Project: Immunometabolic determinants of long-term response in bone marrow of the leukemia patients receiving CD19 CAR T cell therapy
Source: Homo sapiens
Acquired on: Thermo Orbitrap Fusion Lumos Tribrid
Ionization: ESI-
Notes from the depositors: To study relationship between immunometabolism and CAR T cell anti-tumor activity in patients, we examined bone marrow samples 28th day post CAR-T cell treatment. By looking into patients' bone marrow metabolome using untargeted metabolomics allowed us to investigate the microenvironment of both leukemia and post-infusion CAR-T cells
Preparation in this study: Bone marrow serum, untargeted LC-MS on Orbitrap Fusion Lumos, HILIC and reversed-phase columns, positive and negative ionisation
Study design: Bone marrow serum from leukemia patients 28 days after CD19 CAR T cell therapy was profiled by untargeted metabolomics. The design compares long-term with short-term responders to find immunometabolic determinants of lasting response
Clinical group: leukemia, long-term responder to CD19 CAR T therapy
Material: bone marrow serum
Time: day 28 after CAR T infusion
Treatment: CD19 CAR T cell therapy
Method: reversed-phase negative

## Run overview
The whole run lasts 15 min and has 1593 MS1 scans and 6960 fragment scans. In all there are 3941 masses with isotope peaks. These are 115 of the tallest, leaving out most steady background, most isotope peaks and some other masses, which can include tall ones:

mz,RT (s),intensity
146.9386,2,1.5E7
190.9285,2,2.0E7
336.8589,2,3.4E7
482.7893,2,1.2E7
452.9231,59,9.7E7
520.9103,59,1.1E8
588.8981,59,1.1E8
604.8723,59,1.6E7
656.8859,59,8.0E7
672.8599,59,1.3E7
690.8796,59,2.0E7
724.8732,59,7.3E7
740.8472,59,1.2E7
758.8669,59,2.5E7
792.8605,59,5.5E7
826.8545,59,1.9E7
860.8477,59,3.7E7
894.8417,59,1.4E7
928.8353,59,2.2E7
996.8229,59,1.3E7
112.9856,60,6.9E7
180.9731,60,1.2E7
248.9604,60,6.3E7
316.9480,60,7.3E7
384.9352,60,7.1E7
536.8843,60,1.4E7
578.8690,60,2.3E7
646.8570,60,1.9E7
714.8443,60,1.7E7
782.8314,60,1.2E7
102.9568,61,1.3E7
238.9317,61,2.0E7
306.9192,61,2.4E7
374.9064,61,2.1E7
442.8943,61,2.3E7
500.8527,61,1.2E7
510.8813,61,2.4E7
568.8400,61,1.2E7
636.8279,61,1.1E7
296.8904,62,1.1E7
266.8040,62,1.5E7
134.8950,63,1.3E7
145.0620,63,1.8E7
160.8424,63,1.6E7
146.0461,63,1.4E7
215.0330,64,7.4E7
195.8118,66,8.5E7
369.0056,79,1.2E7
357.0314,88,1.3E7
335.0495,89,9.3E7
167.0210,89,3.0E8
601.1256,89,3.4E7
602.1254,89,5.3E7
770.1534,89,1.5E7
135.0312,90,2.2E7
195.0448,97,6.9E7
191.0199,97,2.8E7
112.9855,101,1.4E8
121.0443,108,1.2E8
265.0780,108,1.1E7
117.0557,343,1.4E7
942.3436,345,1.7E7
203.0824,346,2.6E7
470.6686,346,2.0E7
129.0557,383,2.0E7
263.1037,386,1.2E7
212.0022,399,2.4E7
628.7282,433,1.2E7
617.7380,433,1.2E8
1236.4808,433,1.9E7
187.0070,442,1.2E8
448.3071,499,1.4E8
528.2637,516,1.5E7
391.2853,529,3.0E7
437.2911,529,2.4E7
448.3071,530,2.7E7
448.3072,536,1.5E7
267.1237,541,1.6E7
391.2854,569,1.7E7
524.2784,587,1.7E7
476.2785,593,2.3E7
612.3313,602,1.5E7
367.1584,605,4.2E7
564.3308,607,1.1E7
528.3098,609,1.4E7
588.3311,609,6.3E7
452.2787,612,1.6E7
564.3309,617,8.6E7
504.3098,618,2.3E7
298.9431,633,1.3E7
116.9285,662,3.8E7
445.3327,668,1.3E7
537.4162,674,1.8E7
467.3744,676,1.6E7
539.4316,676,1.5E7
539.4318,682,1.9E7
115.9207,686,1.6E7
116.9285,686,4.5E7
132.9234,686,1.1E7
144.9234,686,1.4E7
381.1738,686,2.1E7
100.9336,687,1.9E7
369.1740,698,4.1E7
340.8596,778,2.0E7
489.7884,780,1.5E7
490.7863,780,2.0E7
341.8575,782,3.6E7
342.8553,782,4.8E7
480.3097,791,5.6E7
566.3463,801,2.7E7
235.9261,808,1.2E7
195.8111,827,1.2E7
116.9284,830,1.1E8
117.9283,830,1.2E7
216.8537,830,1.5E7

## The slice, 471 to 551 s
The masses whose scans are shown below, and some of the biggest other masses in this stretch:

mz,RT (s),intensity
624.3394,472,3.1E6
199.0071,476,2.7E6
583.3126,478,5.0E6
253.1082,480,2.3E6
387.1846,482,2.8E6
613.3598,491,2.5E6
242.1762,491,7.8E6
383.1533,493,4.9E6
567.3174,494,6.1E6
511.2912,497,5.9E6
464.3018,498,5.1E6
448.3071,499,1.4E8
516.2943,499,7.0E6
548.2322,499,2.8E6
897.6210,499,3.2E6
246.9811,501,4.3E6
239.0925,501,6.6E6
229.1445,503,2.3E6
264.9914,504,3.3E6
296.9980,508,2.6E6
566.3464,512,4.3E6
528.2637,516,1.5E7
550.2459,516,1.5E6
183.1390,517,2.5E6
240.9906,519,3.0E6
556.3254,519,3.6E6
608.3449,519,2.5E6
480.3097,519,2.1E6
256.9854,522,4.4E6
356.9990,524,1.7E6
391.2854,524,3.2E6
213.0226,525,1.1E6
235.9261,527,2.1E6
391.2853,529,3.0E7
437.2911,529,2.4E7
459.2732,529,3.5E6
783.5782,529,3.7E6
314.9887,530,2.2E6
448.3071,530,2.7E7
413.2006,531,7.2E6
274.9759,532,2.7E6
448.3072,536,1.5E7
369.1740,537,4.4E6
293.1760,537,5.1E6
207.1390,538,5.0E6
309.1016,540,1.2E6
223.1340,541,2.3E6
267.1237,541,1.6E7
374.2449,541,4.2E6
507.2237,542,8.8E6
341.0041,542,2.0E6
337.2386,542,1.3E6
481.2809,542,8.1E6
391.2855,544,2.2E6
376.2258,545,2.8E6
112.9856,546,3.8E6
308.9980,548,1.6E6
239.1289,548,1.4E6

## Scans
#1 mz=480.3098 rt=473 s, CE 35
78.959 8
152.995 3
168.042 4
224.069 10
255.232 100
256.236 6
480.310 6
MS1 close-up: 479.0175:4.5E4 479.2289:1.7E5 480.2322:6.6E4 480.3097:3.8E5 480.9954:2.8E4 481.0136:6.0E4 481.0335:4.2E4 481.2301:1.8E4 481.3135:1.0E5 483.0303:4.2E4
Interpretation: Ion C23H47NO7P-, likely [M-H]- of C23H48NO7P; structure open. (p = 0.99). Likely class: Glycerophospholipids.
Assigned peaks: 78.959 O3P-; 224.069 C7H15NO5P-; 255.232 C16H31O2-; 480.310 C23H47NO7P- (precursor)

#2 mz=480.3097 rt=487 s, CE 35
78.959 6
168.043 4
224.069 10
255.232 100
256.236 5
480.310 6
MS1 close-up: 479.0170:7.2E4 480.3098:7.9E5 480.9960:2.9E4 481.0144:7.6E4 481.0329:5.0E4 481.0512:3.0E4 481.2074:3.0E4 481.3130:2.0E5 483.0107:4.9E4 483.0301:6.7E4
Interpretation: Composition C23H47NO7P-; not identified further. (p = 1.00). Likely class: Glycerophospholipids.
Assigned peaks: 78.959 O3P-; 224.069 C7H15NO5P-; 255.232 C16H31O2-; 480.310 C23H47NO7P- (precursor)

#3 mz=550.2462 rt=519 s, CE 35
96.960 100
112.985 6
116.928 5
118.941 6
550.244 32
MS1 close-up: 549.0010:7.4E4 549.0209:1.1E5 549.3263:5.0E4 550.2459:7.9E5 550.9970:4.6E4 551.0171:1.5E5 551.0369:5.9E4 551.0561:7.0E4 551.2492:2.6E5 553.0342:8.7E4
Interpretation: Ion C26H41NNaO8S-, likely [M+Na-2H]- of C26H43NO8S; structure open. This ion alone may not settle the call. (p = 0.92).
Assigned peaks: 96.960 HO4S-; 112.985 C2H2NaO4-; 550.244 C26H41NNaO8S- (precursor)

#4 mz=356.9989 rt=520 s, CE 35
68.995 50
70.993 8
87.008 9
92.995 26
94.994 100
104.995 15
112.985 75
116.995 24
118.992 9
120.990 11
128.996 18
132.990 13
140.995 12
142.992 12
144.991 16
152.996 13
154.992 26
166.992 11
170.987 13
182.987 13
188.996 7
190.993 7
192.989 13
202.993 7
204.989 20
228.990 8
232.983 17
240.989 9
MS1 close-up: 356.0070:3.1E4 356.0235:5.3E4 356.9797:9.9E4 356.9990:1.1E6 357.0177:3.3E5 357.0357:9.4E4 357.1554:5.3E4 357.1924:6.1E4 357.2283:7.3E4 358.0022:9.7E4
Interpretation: No confident match or formula.

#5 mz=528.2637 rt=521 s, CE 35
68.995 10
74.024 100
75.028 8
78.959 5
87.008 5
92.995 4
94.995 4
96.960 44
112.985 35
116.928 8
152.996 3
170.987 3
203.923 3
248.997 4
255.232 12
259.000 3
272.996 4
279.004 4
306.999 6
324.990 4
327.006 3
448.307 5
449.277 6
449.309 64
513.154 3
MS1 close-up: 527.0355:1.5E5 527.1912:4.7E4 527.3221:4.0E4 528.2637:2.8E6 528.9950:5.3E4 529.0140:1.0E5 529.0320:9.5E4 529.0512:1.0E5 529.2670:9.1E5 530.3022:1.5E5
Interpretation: Comes out with scan 3, and the two masses fit one molecule, C26H43NO8S, as [M+Na-2H]- there and [M-H]- here. That would make the ion C26H42NO8S-.
Assigned peaks: 74.024 C2H4NO2-; 87.008 C3H3O3-; 96.960 HO4S-; 255.232 C16H31O2-
Possible structures for C26H43NO8S [M-H]- (probability): CC(CCC(=O)NCC(=O)O)C1CCC2C3C(O)CC4CC(OS(=O)(=O)O)CCC4(C)C3CCC12C: 18%; glycochenodeoxycholic acid 7-sulfate, CC(CCC(=O)NCC(=O)O)C1CCC2C3C(OS(=O)(=O)O)CC4CC(O)CCC4(C)C3CCC12C: 14%; other: 68%

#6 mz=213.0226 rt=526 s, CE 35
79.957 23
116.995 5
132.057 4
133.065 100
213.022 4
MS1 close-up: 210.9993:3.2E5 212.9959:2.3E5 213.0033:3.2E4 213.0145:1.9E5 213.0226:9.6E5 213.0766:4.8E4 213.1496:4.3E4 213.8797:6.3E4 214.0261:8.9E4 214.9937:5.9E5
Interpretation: Ion C9H9O4S-, likely [M-H]- of C9H10O4S; structure open. (p = 0.99).
Assigned peaks: 133.065 C9H9O- (loss of SO3); 213.022 C9H9O4S- (precursor)
Possible structures for C9H10O4S [M-H]- (probability): (4-prop-1-enylphenyl) hydrogen sulfate, CC=Cc1ccc(OS(=O)(=O)O)cc1 (in silico): 13%; other: 87%

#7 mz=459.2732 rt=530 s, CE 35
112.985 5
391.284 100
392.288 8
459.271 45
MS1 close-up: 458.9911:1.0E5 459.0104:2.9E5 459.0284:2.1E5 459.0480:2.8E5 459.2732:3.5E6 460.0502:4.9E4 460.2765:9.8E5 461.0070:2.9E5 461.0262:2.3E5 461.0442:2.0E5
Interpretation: Composition C25H40NaO6-; not identified further. This ion alone may not settle the call. (p = 0.98).
Assigned peaks: 112.985 C2H2NaO4-; 391.284 C24H39O4- (loss of CHNaO2); 459.271 C25H40NaO6- (precursor)

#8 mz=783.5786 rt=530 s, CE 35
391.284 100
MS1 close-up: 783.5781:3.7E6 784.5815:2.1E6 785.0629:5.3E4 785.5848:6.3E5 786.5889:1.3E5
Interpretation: Composition C48H79O8-; not identified further. (p = 0.98). Likely class: Steroids and steroid derivatives.
Assigned peaks: 391.284 C24H39O4-

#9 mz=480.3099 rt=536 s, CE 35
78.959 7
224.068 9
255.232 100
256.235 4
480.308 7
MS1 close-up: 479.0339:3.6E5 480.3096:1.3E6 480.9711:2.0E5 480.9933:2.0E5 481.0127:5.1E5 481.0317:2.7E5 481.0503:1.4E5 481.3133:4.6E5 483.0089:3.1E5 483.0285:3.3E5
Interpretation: Composition C23H47NO7P-; not identified further. (p = 1.00).
Assigned peaks: 78.959 O3P-; 224.068 C7H15NO5P-; 255.232 C16H31O2-; 480.308 C23H47NO7P- (precursor)

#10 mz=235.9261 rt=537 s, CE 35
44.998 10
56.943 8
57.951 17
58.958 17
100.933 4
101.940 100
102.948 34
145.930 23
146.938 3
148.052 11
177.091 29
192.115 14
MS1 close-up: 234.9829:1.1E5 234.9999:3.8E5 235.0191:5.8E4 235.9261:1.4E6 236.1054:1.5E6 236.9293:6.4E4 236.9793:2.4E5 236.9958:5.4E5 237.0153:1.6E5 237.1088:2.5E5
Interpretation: Reads as inorganic or metal-containing ion. (p = 0.80) The spectrum may be mixed.

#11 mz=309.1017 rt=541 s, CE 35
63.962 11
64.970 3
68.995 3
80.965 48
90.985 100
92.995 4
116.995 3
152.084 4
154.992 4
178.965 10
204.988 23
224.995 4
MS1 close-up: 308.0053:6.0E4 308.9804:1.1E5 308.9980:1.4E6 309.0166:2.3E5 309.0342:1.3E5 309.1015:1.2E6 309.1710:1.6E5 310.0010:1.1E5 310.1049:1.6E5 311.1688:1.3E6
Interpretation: Ion C12H21O7S-, likely [M-H]- of C12H22O7S; structure open. (p = 0.96). Likely class: Fatty Acyls.
Assigned peaks: 80.965 HO3S-; 90.985 C2H3O2S-; 178.965 C4H3O6S- (loss of C8H18O)
Possible structures for C12H22O7S [M-H]- (probability): 4-(2-ethylhexoxy)-4-oxo-2-sulfobutanoic acid, CCCCC(CC)COC(=O)CC(C(=O)O)S(=O)(=O)O: 16%; 4-(2-ethylhexoxy)-4-oxo-3-sulfobutanoic acid, CCCCC(CC)COC(=O)C(CC(=O)O)S(=O)(=O)O: 12%; 4-octoxy-4-oxo-3-sulfobutanoic acid, CCCCCCCCOC(=O)C(CC(=O)O)S(=O)(=O)O: 8%; 4-octan-2-yloxy-4-oxo-3-sulfobutanoic acid, CCCCCCC(C)OC(=O)C(CC(=O)O)S(=O)(=O)O: 5%; other: 59%

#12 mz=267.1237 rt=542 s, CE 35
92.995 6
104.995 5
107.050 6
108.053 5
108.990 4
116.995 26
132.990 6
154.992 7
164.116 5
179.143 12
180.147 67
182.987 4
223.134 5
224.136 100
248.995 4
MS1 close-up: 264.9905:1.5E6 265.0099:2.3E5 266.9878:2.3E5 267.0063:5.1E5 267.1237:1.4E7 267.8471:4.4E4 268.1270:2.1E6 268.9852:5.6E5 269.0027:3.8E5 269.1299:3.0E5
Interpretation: Composition C14H19O5-; not identified further. A better scan would help confirm this. Much of the strong signal is not assigned to this ion.

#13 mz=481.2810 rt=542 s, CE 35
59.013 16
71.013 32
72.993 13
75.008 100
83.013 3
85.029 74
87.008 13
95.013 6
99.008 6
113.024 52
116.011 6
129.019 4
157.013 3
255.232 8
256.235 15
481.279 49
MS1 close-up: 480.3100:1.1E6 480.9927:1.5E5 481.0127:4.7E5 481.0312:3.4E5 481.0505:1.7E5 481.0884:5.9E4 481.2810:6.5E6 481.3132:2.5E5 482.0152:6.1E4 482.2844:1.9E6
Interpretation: Ion C26H41O8-, likely [M-H]- of C26H42O8; structure open. (p = 0.95).
Assigned peaks: 59.013 C2H3O2-; 71.013 C3H3O2-; 72.993 C2HO3-; 75.008 C2H3O3-; 85.029 C4H5O2-; 87.008 C3H3O3-; 95.013 C5H3O2-; 99.008 C4H3O3-; 113.024 C5H5O3-; 255.232 C16H31O2-; 481.279 C26H41O8- (precursor)

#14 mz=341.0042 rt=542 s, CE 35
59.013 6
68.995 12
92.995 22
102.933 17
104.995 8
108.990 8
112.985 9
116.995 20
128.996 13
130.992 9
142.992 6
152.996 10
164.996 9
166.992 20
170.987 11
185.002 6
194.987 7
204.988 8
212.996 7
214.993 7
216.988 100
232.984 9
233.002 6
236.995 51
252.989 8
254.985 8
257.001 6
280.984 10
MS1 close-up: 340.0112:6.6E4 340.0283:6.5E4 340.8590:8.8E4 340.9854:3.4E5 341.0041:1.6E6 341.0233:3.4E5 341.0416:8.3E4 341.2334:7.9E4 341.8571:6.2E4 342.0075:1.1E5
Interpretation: Unknown.

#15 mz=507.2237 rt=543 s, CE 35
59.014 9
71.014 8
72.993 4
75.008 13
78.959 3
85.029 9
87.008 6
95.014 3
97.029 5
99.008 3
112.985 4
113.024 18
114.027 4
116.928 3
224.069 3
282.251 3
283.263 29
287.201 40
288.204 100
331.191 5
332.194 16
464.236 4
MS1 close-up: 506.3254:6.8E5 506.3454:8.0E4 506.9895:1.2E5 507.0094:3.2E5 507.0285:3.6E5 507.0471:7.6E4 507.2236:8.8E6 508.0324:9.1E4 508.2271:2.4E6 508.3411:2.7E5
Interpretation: Best ion formula, uncertain: C26H35O10-. Much of the strong signal is not assigned to this ion.

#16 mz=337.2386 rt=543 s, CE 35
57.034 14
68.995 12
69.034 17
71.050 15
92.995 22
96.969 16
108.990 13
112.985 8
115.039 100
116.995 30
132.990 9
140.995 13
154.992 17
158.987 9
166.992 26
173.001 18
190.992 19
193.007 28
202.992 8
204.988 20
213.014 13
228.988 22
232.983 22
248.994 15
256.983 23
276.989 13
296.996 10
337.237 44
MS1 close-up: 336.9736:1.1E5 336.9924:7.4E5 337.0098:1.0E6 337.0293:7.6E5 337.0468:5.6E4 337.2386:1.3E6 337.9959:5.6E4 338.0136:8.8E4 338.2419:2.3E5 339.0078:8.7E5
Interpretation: Composition C20H33O4-; not identified further. Much of the strong signal is not assigned to this ion. The spectrum may be mixed.

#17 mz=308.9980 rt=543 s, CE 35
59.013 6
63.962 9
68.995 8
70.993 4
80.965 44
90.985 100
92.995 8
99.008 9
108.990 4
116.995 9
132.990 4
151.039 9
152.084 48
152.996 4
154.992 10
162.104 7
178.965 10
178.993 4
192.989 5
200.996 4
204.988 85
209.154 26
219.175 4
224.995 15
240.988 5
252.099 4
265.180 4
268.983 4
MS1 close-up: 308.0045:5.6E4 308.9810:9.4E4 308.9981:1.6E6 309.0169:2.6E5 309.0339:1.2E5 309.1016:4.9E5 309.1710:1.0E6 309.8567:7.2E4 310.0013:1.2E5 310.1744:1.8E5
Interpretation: Unknown. The spectrum may be mixed.

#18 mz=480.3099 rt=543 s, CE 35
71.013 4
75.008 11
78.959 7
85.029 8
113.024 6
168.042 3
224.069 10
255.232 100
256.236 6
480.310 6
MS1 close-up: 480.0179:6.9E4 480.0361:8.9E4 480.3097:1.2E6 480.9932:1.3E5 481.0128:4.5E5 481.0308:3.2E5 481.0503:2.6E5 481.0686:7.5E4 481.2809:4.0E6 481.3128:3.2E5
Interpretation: Ion C23H47NO7P-, likely [M-H]- of C23H48NO7P; structure open. (p = 0.97) Likely class: Glycerophospholipids. The spectrum may be mixed.
Assigned peaks: 75.008 C2H3O3-; 78.959 O3P-; 85.029 C4H5O2-; 113.024 C5H5O3-; 224.069 C7H15NO5P-; 255.232 C16H31O2-; 480.310 C23H47NO7P- (precursor)

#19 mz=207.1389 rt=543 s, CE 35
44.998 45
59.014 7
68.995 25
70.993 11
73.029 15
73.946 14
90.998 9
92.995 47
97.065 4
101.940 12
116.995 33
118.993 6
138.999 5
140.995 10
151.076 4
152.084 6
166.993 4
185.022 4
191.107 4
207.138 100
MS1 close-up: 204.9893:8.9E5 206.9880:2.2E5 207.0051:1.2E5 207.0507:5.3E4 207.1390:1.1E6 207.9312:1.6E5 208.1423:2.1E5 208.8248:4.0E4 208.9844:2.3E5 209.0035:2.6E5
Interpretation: Ion C13H19O2-, likely [M-H]- of C13H20O2; structure open.

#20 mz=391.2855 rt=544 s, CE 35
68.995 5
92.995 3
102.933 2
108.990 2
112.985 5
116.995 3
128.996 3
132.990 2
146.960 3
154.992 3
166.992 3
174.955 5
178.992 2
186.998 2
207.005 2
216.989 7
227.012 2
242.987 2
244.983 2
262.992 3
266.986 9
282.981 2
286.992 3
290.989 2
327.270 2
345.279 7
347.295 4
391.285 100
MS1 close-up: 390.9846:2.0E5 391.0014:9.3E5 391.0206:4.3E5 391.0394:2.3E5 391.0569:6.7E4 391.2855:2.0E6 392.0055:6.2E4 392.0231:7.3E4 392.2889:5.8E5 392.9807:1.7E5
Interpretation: Best ion formula, uncertain: C24H39O4-. The spectrum may be mixed.

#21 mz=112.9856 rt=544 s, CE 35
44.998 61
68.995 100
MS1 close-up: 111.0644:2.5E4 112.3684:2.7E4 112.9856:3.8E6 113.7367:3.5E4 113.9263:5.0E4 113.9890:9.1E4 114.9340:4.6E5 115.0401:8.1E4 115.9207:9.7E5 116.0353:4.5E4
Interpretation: Likely Trifluoroacetic acid, O=C(O)C(F)(F)F (C2HF3O2, [M-H]-). (p = 0.81). Likely class: Carboxylic acids and derivatives.
Assigned peaks: 68.995 CF3- (loss of CO2)
Possible structures for C2HF3O2 [M-H]- (probability): Trifluoroacetic acid, O=C(O)C(F)(F)F: 81%; other: 19%

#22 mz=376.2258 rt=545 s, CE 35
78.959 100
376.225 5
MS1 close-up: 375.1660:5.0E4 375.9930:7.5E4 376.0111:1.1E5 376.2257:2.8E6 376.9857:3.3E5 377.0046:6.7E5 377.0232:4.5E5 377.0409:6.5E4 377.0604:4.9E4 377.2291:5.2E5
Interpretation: Ion C18H35NO5P-, likely [M-H]- of C18H36NO5P; structure open. (p = 0.98). Likely class: Organic phosphoric acids and derivatives.
Assigned peaks: 78.959 O3P-; 376.225 C18H35NO5P- (precursor)

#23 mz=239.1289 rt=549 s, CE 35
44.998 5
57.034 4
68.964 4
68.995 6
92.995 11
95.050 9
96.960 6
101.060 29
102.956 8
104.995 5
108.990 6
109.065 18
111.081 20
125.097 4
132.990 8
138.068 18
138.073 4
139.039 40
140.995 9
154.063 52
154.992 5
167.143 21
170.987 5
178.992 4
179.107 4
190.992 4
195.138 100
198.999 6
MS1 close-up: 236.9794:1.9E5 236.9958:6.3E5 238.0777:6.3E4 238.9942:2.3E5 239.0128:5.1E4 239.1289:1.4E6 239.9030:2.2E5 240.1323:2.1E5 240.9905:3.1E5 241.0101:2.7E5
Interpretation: Ion C13H19O4-, likely [M-H]- of C13H20O4; structure open. (p = 0.98).
Assigned peaks: 44.998 CHO2- (loss of C12H18O2); 57.034 C3H5O- (loss of C10H14O3); 95.050 C6H7O- (loss of C7H12O3); 101.060 C5H9O2- (loss of C8H10O2); 109.065 C7H9O- (loss of C6H10O3); 111.081 C7H11O- (loss of C6H8O3); 138.068 C8H10O2-•; 139.039 C7H7O3- (loss of C6H12O); 154.063 C8H10O3-•; 167.143 C11H19O- (loss of C2O3); 179.107 C11H15O2- (loss of C2H4O2); 195.138 C12H19O2- (loss of CO2)

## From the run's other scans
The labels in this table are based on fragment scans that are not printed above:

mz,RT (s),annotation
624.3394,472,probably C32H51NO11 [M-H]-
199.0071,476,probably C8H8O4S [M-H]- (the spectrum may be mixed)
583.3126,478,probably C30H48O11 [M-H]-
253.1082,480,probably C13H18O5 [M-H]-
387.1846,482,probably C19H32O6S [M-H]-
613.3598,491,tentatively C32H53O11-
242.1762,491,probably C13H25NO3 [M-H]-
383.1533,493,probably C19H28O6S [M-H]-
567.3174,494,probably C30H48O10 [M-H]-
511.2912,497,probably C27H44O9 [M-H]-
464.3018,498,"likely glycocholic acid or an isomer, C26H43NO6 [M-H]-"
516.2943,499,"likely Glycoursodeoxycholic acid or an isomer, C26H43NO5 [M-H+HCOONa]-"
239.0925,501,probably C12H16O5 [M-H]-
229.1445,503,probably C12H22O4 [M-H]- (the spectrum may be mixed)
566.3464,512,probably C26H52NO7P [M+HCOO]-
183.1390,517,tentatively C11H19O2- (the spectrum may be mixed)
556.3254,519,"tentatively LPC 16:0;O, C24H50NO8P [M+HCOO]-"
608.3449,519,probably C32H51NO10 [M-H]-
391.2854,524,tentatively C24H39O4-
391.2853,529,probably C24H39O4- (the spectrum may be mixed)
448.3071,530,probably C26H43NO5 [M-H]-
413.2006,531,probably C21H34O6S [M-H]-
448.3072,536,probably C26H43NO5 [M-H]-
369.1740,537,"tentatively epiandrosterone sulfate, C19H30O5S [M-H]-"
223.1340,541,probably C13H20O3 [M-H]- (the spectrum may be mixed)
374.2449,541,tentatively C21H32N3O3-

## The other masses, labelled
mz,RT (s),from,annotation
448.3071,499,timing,probably [M-H]- of the molecule that gives 516.2943 (likely Glycoursodeoxycholic acid or an isomer)
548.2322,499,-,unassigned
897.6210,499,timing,probably [2M-H]- of the molecule that gives 516.2943 (likely Glycoursodeoxycholic acid or an isomer)
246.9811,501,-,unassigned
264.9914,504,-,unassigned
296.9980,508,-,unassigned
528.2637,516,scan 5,probably C26H43NO8S [M-H]-
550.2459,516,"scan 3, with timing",probably [M+Na-2H]- of the molecule that gives 528.2637 (C26H43NO8S)
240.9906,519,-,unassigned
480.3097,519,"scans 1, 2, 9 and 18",probably C23H48NO7P [M-H]-
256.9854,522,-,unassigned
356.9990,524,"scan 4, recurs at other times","unassigned (perhaps background, or a peak's tail)"
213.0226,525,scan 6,probably C9H10O4S [M-H]-
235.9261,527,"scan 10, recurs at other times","probably an inorganic or metal-containing ion (perhaps background, or a peak's tail)"
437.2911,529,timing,probably [M+HCOO]- of the molecule that gives 391.2853 (C24H40O4)
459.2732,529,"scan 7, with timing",probably [M-H+HCOONa]- of the molecule that gives 391.2853 (C24H40O4)
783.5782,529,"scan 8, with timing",probably [2M-H]- of the molecule that gives 391.2853 (C24H40O4)
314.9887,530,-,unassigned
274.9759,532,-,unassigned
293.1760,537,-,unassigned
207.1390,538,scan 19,probably C13H20O2 [M-H]-
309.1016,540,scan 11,probably C12H22O7S [M-H]-
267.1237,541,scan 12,probably C14H19O5- (the spectrum may be mixed)
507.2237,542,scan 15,tentatively C26H35O10- (the spectrum may be mixed)
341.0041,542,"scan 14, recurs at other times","unassigned (perhaps background, or a peak's tail)"
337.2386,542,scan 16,probably C20H33O4- (the spectrum may be mixed)
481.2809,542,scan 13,probably C26H42O8 [M-H]-
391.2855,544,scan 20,tentatively C24H39O4- (the spectrum may be mixed)
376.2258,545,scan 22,probably C18H36NO5P [M-H]-
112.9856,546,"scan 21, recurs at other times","likely Trifluoroacetic acid, C2HF3O2 [M-H]-, usually a lab contaminant (perhaps background, or a peak's tail)"
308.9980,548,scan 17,unassigned
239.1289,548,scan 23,probably C13H20O4 [M-H]-

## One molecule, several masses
- At 499 s, 3 masses probably come from one molecule, likely Glycoursodeoxycholic acid or an isomer (C26H43NO5): 516.2943 [M-H+HCOONa]-, 448.3071 [M-H]- and 897.6210 [2M-H]-.
- At 516 s, 2 masses probably come from one molecule, C26H43NO8S: 528.2637 [M-H]- and 550.2459 [M+Na-2H]-.
- At 529 s, 4 masses probably come from one molecule, C24H40O4: 391.2853 [M-H]-, 437.2911 [M+HCOO]-, 459.2732 [M-H+HCOONa]- and 783.5782 [2M-H]-.